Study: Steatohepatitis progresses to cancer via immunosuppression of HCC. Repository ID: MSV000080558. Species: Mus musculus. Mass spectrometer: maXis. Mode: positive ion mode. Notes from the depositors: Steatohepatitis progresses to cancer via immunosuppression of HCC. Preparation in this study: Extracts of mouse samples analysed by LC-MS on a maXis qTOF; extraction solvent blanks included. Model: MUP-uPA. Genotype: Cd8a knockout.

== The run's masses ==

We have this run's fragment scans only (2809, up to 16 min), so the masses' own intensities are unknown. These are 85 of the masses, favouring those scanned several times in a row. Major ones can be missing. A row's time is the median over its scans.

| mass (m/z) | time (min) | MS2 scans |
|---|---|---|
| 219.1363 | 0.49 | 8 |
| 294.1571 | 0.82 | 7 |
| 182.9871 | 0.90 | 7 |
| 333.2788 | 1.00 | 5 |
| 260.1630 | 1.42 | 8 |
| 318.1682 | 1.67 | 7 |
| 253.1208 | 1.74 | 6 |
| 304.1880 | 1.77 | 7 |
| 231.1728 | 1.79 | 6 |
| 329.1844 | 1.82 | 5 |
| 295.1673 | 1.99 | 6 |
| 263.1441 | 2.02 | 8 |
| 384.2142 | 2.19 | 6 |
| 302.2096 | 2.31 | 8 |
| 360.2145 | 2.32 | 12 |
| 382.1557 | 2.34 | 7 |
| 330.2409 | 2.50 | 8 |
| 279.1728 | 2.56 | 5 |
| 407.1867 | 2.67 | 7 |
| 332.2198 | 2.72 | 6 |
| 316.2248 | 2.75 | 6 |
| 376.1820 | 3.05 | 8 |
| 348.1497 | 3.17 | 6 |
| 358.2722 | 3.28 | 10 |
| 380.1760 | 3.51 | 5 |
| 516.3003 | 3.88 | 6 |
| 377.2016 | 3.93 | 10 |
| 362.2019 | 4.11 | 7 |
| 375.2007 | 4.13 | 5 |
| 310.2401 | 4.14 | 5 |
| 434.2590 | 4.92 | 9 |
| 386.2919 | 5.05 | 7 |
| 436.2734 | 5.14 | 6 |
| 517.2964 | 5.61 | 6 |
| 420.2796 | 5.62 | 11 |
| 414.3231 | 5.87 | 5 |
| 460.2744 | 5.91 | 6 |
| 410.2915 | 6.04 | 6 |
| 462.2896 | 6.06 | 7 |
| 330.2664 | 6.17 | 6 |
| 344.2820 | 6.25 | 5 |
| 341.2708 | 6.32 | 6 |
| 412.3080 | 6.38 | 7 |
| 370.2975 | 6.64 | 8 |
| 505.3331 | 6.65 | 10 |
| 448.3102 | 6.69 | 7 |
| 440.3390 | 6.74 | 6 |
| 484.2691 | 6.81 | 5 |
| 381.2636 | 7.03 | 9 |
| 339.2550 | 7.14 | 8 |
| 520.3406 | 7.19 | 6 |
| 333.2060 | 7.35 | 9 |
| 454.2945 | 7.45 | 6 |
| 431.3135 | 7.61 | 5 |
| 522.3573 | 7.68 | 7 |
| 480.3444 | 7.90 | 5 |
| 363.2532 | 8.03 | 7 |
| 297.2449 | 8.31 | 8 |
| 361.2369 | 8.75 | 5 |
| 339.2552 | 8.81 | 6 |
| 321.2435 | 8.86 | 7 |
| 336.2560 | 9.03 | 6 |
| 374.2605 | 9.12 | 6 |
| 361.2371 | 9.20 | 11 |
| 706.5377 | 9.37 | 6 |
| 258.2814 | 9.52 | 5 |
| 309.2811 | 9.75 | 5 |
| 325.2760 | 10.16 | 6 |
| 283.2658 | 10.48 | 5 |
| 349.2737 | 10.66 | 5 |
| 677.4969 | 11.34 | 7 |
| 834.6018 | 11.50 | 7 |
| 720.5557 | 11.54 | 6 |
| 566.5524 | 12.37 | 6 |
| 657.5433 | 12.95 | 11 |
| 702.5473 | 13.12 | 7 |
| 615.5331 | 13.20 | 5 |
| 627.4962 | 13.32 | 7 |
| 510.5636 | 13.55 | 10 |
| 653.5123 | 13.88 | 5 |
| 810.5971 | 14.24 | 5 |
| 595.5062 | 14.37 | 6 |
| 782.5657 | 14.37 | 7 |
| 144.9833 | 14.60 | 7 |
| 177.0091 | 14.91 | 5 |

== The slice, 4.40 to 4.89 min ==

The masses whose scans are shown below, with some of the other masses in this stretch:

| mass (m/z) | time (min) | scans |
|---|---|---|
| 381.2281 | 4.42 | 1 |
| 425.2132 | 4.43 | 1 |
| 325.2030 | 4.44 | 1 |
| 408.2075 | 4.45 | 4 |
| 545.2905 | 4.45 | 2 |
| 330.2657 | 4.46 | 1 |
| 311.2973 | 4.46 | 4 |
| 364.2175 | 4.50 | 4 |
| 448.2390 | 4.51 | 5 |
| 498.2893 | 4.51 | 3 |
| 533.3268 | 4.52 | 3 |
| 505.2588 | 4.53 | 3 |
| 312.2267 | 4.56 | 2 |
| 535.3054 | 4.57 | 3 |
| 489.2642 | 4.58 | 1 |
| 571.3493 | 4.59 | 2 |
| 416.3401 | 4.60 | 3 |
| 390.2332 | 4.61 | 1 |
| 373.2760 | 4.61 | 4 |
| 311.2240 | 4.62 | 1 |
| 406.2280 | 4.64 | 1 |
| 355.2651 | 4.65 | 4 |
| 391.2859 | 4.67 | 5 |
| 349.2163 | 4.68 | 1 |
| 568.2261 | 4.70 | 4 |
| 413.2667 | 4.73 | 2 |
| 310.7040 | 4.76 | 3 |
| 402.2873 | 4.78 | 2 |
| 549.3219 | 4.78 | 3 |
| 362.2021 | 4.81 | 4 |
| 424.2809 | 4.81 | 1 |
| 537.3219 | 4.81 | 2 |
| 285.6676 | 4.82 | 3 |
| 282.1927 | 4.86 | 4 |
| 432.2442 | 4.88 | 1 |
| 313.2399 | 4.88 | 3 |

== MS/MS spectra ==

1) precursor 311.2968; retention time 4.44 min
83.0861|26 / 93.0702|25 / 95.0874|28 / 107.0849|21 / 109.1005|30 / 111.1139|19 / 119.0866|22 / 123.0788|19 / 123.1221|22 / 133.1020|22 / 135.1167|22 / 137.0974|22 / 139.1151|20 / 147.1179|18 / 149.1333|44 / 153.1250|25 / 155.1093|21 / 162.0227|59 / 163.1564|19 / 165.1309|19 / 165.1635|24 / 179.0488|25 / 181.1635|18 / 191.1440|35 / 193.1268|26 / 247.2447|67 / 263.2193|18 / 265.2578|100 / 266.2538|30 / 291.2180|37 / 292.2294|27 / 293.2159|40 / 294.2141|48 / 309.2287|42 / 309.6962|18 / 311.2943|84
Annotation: Ion formula probably C20H39O2+.

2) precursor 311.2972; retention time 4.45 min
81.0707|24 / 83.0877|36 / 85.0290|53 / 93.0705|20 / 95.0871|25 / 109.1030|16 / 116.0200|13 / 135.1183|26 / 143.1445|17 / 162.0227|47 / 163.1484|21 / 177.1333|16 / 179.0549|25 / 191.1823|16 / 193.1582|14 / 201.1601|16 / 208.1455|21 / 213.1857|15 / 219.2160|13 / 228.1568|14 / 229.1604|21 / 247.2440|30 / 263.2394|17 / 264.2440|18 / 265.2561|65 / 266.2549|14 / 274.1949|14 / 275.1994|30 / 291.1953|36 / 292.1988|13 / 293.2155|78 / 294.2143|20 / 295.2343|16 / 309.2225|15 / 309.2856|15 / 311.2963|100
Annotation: Ion formula probably C20H39O2+. This scan alone may not settle the call.

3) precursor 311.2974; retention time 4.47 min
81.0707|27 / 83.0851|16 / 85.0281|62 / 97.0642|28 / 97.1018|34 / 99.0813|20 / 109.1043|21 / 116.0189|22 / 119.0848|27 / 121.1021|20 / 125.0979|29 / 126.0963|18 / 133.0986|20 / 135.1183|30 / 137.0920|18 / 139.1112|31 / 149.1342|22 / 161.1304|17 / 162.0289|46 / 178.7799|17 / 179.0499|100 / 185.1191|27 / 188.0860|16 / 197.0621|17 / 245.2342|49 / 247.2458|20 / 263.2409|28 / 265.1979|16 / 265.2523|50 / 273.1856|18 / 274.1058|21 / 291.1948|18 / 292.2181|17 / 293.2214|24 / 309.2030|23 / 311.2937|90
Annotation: Ion formula probably C20H39O2+. This scan alone may not settle the call.

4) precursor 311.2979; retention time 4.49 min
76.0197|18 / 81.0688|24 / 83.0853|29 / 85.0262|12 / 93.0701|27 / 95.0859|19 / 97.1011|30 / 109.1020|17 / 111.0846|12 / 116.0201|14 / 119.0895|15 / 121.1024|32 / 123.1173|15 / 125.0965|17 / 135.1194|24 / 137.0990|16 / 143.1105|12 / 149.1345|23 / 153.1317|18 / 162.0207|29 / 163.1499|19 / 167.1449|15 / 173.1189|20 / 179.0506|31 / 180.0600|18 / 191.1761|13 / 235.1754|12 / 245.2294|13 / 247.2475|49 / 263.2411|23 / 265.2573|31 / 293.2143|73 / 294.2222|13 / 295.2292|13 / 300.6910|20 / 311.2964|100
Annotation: Ion formula probably C20H39O2+. This scan alone may not settle the call.

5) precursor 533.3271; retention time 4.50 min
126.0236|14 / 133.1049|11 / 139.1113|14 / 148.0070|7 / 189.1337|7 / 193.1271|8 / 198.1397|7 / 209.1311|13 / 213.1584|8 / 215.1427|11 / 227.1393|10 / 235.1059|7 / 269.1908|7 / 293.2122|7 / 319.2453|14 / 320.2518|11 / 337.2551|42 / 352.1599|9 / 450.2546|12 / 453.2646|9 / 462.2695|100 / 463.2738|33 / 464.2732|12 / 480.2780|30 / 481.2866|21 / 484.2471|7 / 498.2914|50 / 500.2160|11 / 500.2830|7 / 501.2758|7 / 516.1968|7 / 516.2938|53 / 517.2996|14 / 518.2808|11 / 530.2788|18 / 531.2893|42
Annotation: [M+NH4]+ of C26H45NO7S; probably Taurocholic acid, CC(CCC(=O)NCCS(=O)(=O)O)C1CCC2C3C(O)CC4CC(O)CCC4(C)C3CC(O)C12C or a near isomer.
Peak assignments:
- 498.2914 C26H44NO6S+ (H2O + NH3 lost)
- 480.2780 C26H42NO5S+ (2 H2O + NH3 lost)
- 462.2695 C26H40NO4S+
- 450.2546 C21H40NO7S+ (C5H9N lost)
- 227.1393 C11H19N2O3+
- 193.1271 C9H21O2S+
- 189.1337 C10H21OS+
- 148.0070 C4H6NO3S+
- 139.1113 C9H15O+
- 133.1049 C7H17S+
- 126.0236 C2H8NO3S+
Candidates for C26H45NO7S [M+NH4]+, with the chance of each:
- Taurocholic acid, CC(CCC(=O)NCCS(=O)(=O)O)C1CCC2C3C(O)CC4CC(O)CCC4(C)C3CC(O)C12C: 0.40
- CC(CCC(=O)NCCS(=O)(=O)O)C1CCC2C3(O)CCC4CC(O)CCC4(C)C3CC(O)C12C: 0.09
- CC(CCC(=O)NCCS(=O)(=O)O)C1CCC2C3C(O)CC4CC(O)CCC4(C)C3(O)CCC12C: 0.05
- CC1CC(O)CC2CC(O)C3C(CC(O)C4(C)C(C(C)CCC(=O)NCCS(=O)(=O)O)CCC34)C12: 0.05
- CC(CCC(=O)NCCS(=O)(=O)O)C1C(O)CC2C3C(O)CC4CC(O)CCC4(C)C3CCC21C: 0.04
- none of these: 0.37

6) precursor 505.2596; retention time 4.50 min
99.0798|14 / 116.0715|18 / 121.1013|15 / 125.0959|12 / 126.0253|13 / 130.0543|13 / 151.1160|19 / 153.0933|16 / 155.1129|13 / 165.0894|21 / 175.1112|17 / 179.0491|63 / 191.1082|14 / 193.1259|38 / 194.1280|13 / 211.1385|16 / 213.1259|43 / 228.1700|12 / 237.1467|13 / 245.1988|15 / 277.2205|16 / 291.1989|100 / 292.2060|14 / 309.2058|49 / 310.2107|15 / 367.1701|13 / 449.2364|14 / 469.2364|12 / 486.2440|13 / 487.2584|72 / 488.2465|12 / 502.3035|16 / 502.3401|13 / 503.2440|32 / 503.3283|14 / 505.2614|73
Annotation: Ion formula probably C26H42NaO6S+. This ion alone may not settle the call.
Peak assignments:
- 505.2614 C26H42NaO6S+ (precursor)
- 237.1467 C12H22NaO3+
- 213.1259 C13H18NaO+
- 193.1259 C9H21O2S+
- 191.1082 C12H15O2+
- 165.0894 C8H14NaO2+
- 153.0933 C9H13O2+
- 99.0798 C6H11O+

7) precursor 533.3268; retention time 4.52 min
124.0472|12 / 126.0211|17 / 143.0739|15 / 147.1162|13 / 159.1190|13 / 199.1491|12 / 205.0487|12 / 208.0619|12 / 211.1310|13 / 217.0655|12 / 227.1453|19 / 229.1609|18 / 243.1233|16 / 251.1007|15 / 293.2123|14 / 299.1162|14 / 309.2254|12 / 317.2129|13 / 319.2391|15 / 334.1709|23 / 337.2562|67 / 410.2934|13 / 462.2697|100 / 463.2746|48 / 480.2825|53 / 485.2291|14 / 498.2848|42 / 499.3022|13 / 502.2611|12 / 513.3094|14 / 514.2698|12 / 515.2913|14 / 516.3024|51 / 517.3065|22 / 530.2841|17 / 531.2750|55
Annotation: [M+NH4]+ of C26H45NO7S; probably Taurocholic acid, CC(CCC(=O)NCCS(=O)(=O)O)C1CCC2C3C(O)CC4CC(O)CCC4(C)C3CC(O)C12C or a near isomer.
Peak assignments:
- 516.3024 C26H46NO7S+ (NH3 lost)
- 480.2825 C26H42NO5S+ (2 H2O + NH3 lost)
- 462.2697 C26H40NO4S+
- 334.1709 C15H28NO5S+ (C11H21NO2 lost)
- 319.2391 C19H31N2O2+
- 211.1310 C7H19N2O5+
- 208.0619 C10H10NO4+
- 199.1491 C15H19+
- 159.1190 C12H15+
- 147.1162 C11H15+
Candidates for C26H45NO7S [M+NH4]+, with the chance of each:
- Taurocholic acid, CC(CCC(=O)NCCS(=O)(=O)O)C1CCC2C3C(O)CC4CC(O)CCC4(C)C3CC(O)C12C: 0.17
- CC(CCC(=O)NCCS(=O)(=O)O)C1CCC2C3(O)CCC4CC(O)CCC4(C)C3CC(O)C12C: 0.09
- CC(CCC(=O)NCCS(=O)(=O)O)C1CCC2C3CC(O)C4CC(O)CCC4(C)C3CC(O)C12C: 0.03
- none of these: 0.71

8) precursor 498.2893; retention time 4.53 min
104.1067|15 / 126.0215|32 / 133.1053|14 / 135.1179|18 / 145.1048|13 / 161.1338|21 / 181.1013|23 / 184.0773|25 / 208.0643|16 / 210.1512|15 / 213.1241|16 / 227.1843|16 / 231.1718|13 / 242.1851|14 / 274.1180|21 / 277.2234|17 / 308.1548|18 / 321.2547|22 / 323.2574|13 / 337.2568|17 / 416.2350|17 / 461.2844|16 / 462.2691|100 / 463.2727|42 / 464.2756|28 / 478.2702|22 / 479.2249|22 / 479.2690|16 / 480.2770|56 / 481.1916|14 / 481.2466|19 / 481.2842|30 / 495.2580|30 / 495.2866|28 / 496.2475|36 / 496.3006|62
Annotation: Ion formula probably C26H44NO6S+. Likely class: Steroids and steroid derivatives.
Peak assignments:
- 480.2770 C26H42NO5S+ (H2O lost)
- 462.2691 C26H40NO4S+ (2 H2O lost)
- 323.2574 C20H35O3+ (C6H9NO3S lost)
- 277.2234 C15H33O2S+
- 227.1843 C14H27S+
- 210.1512 C12H20NO2+
- 208.0643 C7H14NO4S+
- 184.0773 C12H10NO+
- 181.1013 C14H13+
- 161.1338 C12H17+
- 145.1048 C8H17S+
- 135.1179 C10H15+
- 133.1053 C7H17S+
- 126.0215 C2H8NO3S+
- 104.1067 C5H14NO+

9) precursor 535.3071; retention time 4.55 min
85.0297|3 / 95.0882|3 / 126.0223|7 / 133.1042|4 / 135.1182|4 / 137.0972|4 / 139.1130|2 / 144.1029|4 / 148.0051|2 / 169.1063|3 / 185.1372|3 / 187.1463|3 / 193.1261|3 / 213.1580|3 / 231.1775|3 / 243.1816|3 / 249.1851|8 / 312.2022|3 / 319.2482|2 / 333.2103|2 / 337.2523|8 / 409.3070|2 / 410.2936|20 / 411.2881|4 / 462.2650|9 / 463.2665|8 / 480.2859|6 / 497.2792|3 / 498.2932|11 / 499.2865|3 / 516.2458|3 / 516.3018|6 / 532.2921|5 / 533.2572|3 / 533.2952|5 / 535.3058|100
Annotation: Ion formula probably C25H47N2O8S+. This scan alone may not settle the call.
Peak assignments:
- 535.3058 C25H47N2O8S+ (precursor)
- 499.2865 C25H43N2O6S+ (2 H2O lost)
- 463.2665 C25H39N2O4S+
- 409.3070 C23H41N2O4+ (C2H6O4S lost)
- 333.2103 C17H33O4S+
- 243.1816 C14H27OS+
- 193.1261 C9H21O2S+
- 187.1463 C9H19N2O2+
- 185.1372 C11H21S+
- 169.1063 C10H17S+
- 144.1029 C7H14NO2+
- 139.1130 C9H15O+
- 137.0972 C9H13O+
- 135.1182 C10H15+
- 133.1042 C7H17S+
- 126.0223 C2H8NO3S+
- 85.0297 C4H5O2+
Candidates for C25H46N2O8S [M+H]+, with the chance of each:
- C[N+](C)(C)CC(CC(=O)[O-])OC(=O)CCCCCCCC=CCCCCCC(=O)NCCS(=O)(=O)O (in silico): 0.13
- none of these: 0.87

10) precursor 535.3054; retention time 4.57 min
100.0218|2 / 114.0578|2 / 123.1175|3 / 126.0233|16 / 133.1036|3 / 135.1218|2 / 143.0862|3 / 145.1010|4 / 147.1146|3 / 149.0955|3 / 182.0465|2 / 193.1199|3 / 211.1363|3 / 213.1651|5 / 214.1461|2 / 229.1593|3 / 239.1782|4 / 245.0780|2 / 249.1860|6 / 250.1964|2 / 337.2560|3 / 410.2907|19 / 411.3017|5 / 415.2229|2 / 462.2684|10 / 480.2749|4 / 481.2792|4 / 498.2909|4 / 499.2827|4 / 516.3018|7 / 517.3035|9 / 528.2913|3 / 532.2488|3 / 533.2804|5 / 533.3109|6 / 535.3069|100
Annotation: Ion formula probably C25H47N2O8S+. This scan alone may not settle the call.
Peak assignments:
- 535.3069 C25H47N2O8S+ (precursor)
- 517.3035 C25H45N2O7S+ (H2O lost)
- 499.2827 C25H43N2O6S+ (2 H2O lost)
- 481.2792 C25H41N2O5S+ (3 H2O lost)
- 410.2907 C23H40NO5+ (C2H7NO3S lost)
- 249.1860 C16H25O2+
- 229.1593 C16H21O+
- 214.1461 C11H20NO3+
- 213.1651 C16H21+
- 193.1199 C7H17N2O4+
- 182.0465 C8H8NO4+
- 149.0955 C10H13O+
- 147.1146 C6H15N2O2+
- 145.1010 C11H13+
- 143.0862 C11H11+
- 126.0233 C2H8NO3S+
- 123.1175 C9H15+
- 100.0218 C4H6NS+
Candidates for C25H46N2O8S [M+H]+, with the chance of each:
- C[N+](C)(C)CC(CC(=O)[O-])OC(=O)CCCCCCCC=CCCCCCC(=O)NCCS(=O)(=O)O (in silico): 0.13
- none of these: 0.87

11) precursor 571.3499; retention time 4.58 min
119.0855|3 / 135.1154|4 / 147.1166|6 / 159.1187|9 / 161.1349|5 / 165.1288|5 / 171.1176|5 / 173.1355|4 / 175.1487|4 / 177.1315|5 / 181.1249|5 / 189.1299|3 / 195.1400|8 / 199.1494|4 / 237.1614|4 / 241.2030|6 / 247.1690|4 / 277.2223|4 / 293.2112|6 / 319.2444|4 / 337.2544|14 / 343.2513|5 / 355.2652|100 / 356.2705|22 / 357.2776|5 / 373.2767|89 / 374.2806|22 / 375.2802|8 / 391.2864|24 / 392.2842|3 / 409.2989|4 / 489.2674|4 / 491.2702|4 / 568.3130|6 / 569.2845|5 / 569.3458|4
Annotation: The ion is C30H51O10+.

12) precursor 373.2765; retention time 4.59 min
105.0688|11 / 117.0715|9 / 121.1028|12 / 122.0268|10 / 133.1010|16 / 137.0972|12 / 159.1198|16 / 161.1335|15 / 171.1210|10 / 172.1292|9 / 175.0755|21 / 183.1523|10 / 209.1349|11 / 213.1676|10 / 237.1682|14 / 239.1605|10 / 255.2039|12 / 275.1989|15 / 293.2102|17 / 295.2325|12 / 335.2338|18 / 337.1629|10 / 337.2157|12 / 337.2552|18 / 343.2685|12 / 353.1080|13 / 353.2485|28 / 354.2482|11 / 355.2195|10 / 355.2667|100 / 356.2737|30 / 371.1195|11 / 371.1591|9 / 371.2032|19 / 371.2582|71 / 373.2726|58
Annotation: Ion formula probably C24H37O3+. This scan alone may not settle the call.

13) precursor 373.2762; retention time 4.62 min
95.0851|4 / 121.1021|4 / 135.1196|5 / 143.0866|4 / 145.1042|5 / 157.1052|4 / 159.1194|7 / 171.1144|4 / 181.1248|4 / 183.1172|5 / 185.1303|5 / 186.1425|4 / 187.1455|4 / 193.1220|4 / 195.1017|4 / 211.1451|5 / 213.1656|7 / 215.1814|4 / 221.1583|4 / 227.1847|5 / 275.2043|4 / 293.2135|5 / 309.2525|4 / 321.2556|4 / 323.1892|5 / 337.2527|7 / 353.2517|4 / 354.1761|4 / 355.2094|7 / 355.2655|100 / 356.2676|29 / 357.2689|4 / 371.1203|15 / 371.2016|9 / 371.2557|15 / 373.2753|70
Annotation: Ion formula probably C24H37O3+.
Peak assignments:
- 373.2753 C24H37O3+ (precursor)
- 355.2655 C24H35O2+ (H2O lost)
- 337.2527 C24H33O+ (2 H2O lost)
- 293.2135 C18H29O3+ (C6H8 lost)
- 215.1814 C16H23+ (C8H14O3 lost)
- 213.1656 C16H21+ (C8H16O3 lost)
- 195.1017 C11H15O3+ (C13H22 lost)
- 193.1220 C12H17O2+ (C12H20O lost)
- 183.1172 C14H15+ (C10H22O3 lost)
- 159.1194 C12H15+
- 135.1196 C10H15+
- 95.0851 C7H11+

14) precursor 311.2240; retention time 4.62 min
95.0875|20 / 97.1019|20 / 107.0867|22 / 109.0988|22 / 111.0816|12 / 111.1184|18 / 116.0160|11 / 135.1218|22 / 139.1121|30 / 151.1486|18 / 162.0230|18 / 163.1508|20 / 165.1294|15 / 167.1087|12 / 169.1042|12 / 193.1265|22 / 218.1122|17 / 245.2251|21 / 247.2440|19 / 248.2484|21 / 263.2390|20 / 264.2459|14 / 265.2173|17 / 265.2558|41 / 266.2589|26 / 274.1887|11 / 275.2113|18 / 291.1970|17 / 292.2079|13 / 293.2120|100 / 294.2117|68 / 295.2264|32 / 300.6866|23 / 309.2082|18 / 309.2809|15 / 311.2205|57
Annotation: The ion is C18H31O4+. This scan alone may not settle the call.

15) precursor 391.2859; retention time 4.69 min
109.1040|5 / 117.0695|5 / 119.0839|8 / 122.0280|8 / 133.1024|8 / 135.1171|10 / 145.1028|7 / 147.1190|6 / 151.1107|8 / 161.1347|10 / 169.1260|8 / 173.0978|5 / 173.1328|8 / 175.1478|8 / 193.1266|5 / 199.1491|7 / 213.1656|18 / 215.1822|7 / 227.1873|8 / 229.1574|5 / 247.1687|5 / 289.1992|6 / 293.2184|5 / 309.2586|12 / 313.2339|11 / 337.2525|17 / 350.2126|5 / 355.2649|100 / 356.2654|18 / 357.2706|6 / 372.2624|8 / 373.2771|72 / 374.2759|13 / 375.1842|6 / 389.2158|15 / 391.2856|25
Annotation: [M+H-H2O]+ of C24H40O5; probably cholic acid, CC(CCC(=O)O)C1CCC2C3C(O)CC4CC(O)CCC4(C)C3CC(O)C12C or a near isomer.
Peak assignments:
- 391.2856 C24H39O4+ (precursor)
- 373.2771 C24H37O3+ (H2O lost)
- 355.2649 C24H35O2+ (2 H2O lost)
- 337.2525 C24H33O+ (3 H2O lost)
- 309.2586 C23H33+
- 289.1992 C22H25+
- 247.1687 C16H23O2+ (C8H16O2 lost)
- 215.1822 C16H23+ (C8H16O4 lost)
- 213.1656 C16H21+ (C8H18O4 lost)
- 199.1491 C15H19+ (C9H20O4 lost)
- 175.1478 C13H19+
- 173.1328 C13H17+
- 173.0978 C12H13O+
- 161.1347 C12H17+
- 147.1190 C11H15+
- 145.1028 C11H13+
- 135.1171 C10H15+
- 133.1024 C10H13+
- 117.0695 C9H9+
Candidates, with the chance of each:
- cholic acid, CC(CCC(=O)O)C1CCC2C3C(O)CC4CC(O)CCC4(C)C3CC(O)C12C as [M+H-H2O]+: 0.34
- CC(CCC(=O)O)C1CCC2C3CCC4CC(O)CCC4(C)C34OC4CC12C as [M+H]+: 0.04
- 3beta-Hydroxy-11-oxo-5beta-cholan-24-oic Acid, CC(CCC(=O)O)C1CCC2C3CCC4CC(O)CCC4(C)C3C(=O)CC12C as [M+H]+: 0.04
- CC(CCC(=O)O)C1CCC2C3C(O)CC4CC(O)CCC4(C)C3C(O)CC12C as [M+H-H2O]+: 0.04
- 3alpha,12alpha,15alpha-Trihydroxy-5beta-cholan-24-oic Acid, CC(CCC(=O)O)C1CC(O)C2C3CCC4CC(O)CCC4(C)C3CC(O)C12C as [M+H-H2O]+: 0.04
- none of these: 0.50

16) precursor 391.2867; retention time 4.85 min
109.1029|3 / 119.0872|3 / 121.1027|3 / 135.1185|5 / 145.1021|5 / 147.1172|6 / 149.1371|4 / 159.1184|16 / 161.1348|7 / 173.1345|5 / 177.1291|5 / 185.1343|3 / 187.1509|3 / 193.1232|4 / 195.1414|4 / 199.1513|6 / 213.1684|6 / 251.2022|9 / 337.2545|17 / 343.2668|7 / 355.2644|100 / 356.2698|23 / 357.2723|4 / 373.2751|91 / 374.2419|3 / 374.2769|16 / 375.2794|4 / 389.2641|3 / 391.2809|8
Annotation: The ion is C24H39O4+. Likely class: Steroids and steroid derivatives.
Peak assignments:
- 373.2751 C24H37O3+ (H2O lost)
- 355.2644 C24H35O2+ (2 H2O lost)
- 343.2668 C23H35O2+ (CH4O2 lost)
- 337.2545 C24H33O+ (3 H2O lost)
- 251.2022 C16H27O2+ (C8H12O2 lost)
- 199.1513 C15H19+ (C9H20O4 lost)
- 195.1414 C12H19O2+ (C12H20O2 lost)
- 177.1291 C12H17O+
- 173.1345 C13H17+
- 161.1348 C12H17+
- 159.1184 C12H15+
- 147.1172 C11H15+
- 145.1021 C11H13+
- 135.1185 C10H15+
Candidates, with the chance of each:
- 3beta-Hydroxy-11-oxo-5beta-cholan-24-oic Acid, CC(CCC(=O)O)C1CCC2C3CCC4CC(O)CCC4(C)C3C(=O)CC12C as [M+H]+: 0.06
- cholic acid, CC(CCC(=O)O)C1CCC2C3C(O)CC4CC(O)CCC4(C)C3CC(O)C12C as [M+H-H2O]+: 0.04
- 3a,7k-chenodeoxy-cholic-acid, CC(CCC(=O)O)C1CCC2C3C(=O)CC4CC(O)CCC4(C)C3CCC12C as [M+H]+: 0.04
- none of these: 0.86

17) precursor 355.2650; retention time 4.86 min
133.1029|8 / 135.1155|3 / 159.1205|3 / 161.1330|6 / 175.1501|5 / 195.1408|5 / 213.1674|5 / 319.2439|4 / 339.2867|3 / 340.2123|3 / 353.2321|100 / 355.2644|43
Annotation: Ion formula probably C24H35O2+. This scan alone may not settle the call. Some main peaks are unassigned, so the spectrum may be mixed.

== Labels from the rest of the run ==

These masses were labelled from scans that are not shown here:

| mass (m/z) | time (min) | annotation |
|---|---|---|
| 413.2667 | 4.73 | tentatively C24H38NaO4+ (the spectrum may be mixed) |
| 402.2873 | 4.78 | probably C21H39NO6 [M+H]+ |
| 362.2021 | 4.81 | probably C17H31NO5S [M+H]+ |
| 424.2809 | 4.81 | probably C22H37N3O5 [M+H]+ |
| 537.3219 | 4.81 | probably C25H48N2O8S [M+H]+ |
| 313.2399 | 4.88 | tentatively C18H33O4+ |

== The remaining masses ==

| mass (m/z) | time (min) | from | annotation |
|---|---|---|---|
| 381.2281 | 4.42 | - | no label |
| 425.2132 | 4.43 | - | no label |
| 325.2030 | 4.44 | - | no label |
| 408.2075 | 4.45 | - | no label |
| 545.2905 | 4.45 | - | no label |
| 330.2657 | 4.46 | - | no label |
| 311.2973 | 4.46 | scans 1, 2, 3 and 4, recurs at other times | tentatively C20H39O2+ (perhaps background, or a peak's tail) |
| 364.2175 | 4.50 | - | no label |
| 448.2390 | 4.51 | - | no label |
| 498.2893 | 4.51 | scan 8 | tentatively C26H44NO6S+ |
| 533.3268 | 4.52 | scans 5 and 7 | likely Taurocholic acid or an isomer, C26H45NO7S [M+NH4]+ |
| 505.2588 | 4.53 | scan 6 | tentatively C26H42NaO6S+ |
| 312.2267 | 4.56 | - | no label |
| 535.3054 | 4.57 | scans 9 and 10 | tentatively C25H47N2O8S+ |
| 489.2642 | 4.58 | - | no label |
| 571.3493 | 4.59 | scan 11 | probably C30H51O10+ |
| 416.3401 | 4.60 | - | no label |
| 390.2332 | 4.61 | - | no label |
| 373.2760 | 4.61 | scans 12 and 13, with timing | probably [M+H-2H2O]+ of the molecule that gives 391.2859 (likely cholic acid or an isomer) |
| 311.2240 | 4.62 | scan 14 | probably C18H31O4+ |
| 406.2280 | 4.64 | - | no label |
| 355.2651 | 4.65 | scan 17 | tentatively C24H35O2+ (the spectrum may be mixed) |
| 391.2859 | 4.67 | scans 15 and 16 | likely cholic acid or an isomer, C24H40O5 [M+H-H2O]+ |
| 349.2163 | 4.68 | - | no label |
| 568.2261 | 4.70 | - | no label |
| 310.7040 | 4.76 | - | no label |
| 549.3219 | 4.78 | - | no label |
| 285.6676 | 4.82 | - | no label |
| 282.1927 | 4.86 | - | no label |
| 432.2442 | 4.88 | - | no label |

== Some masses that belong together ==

- At 4.67 min, 2 masses probably come from one molecule, likely cholic acid or an isomer (C24H40O5): 391.2859 [M+H-H2O]+ and 373.2760 [M+H-2H2O]+.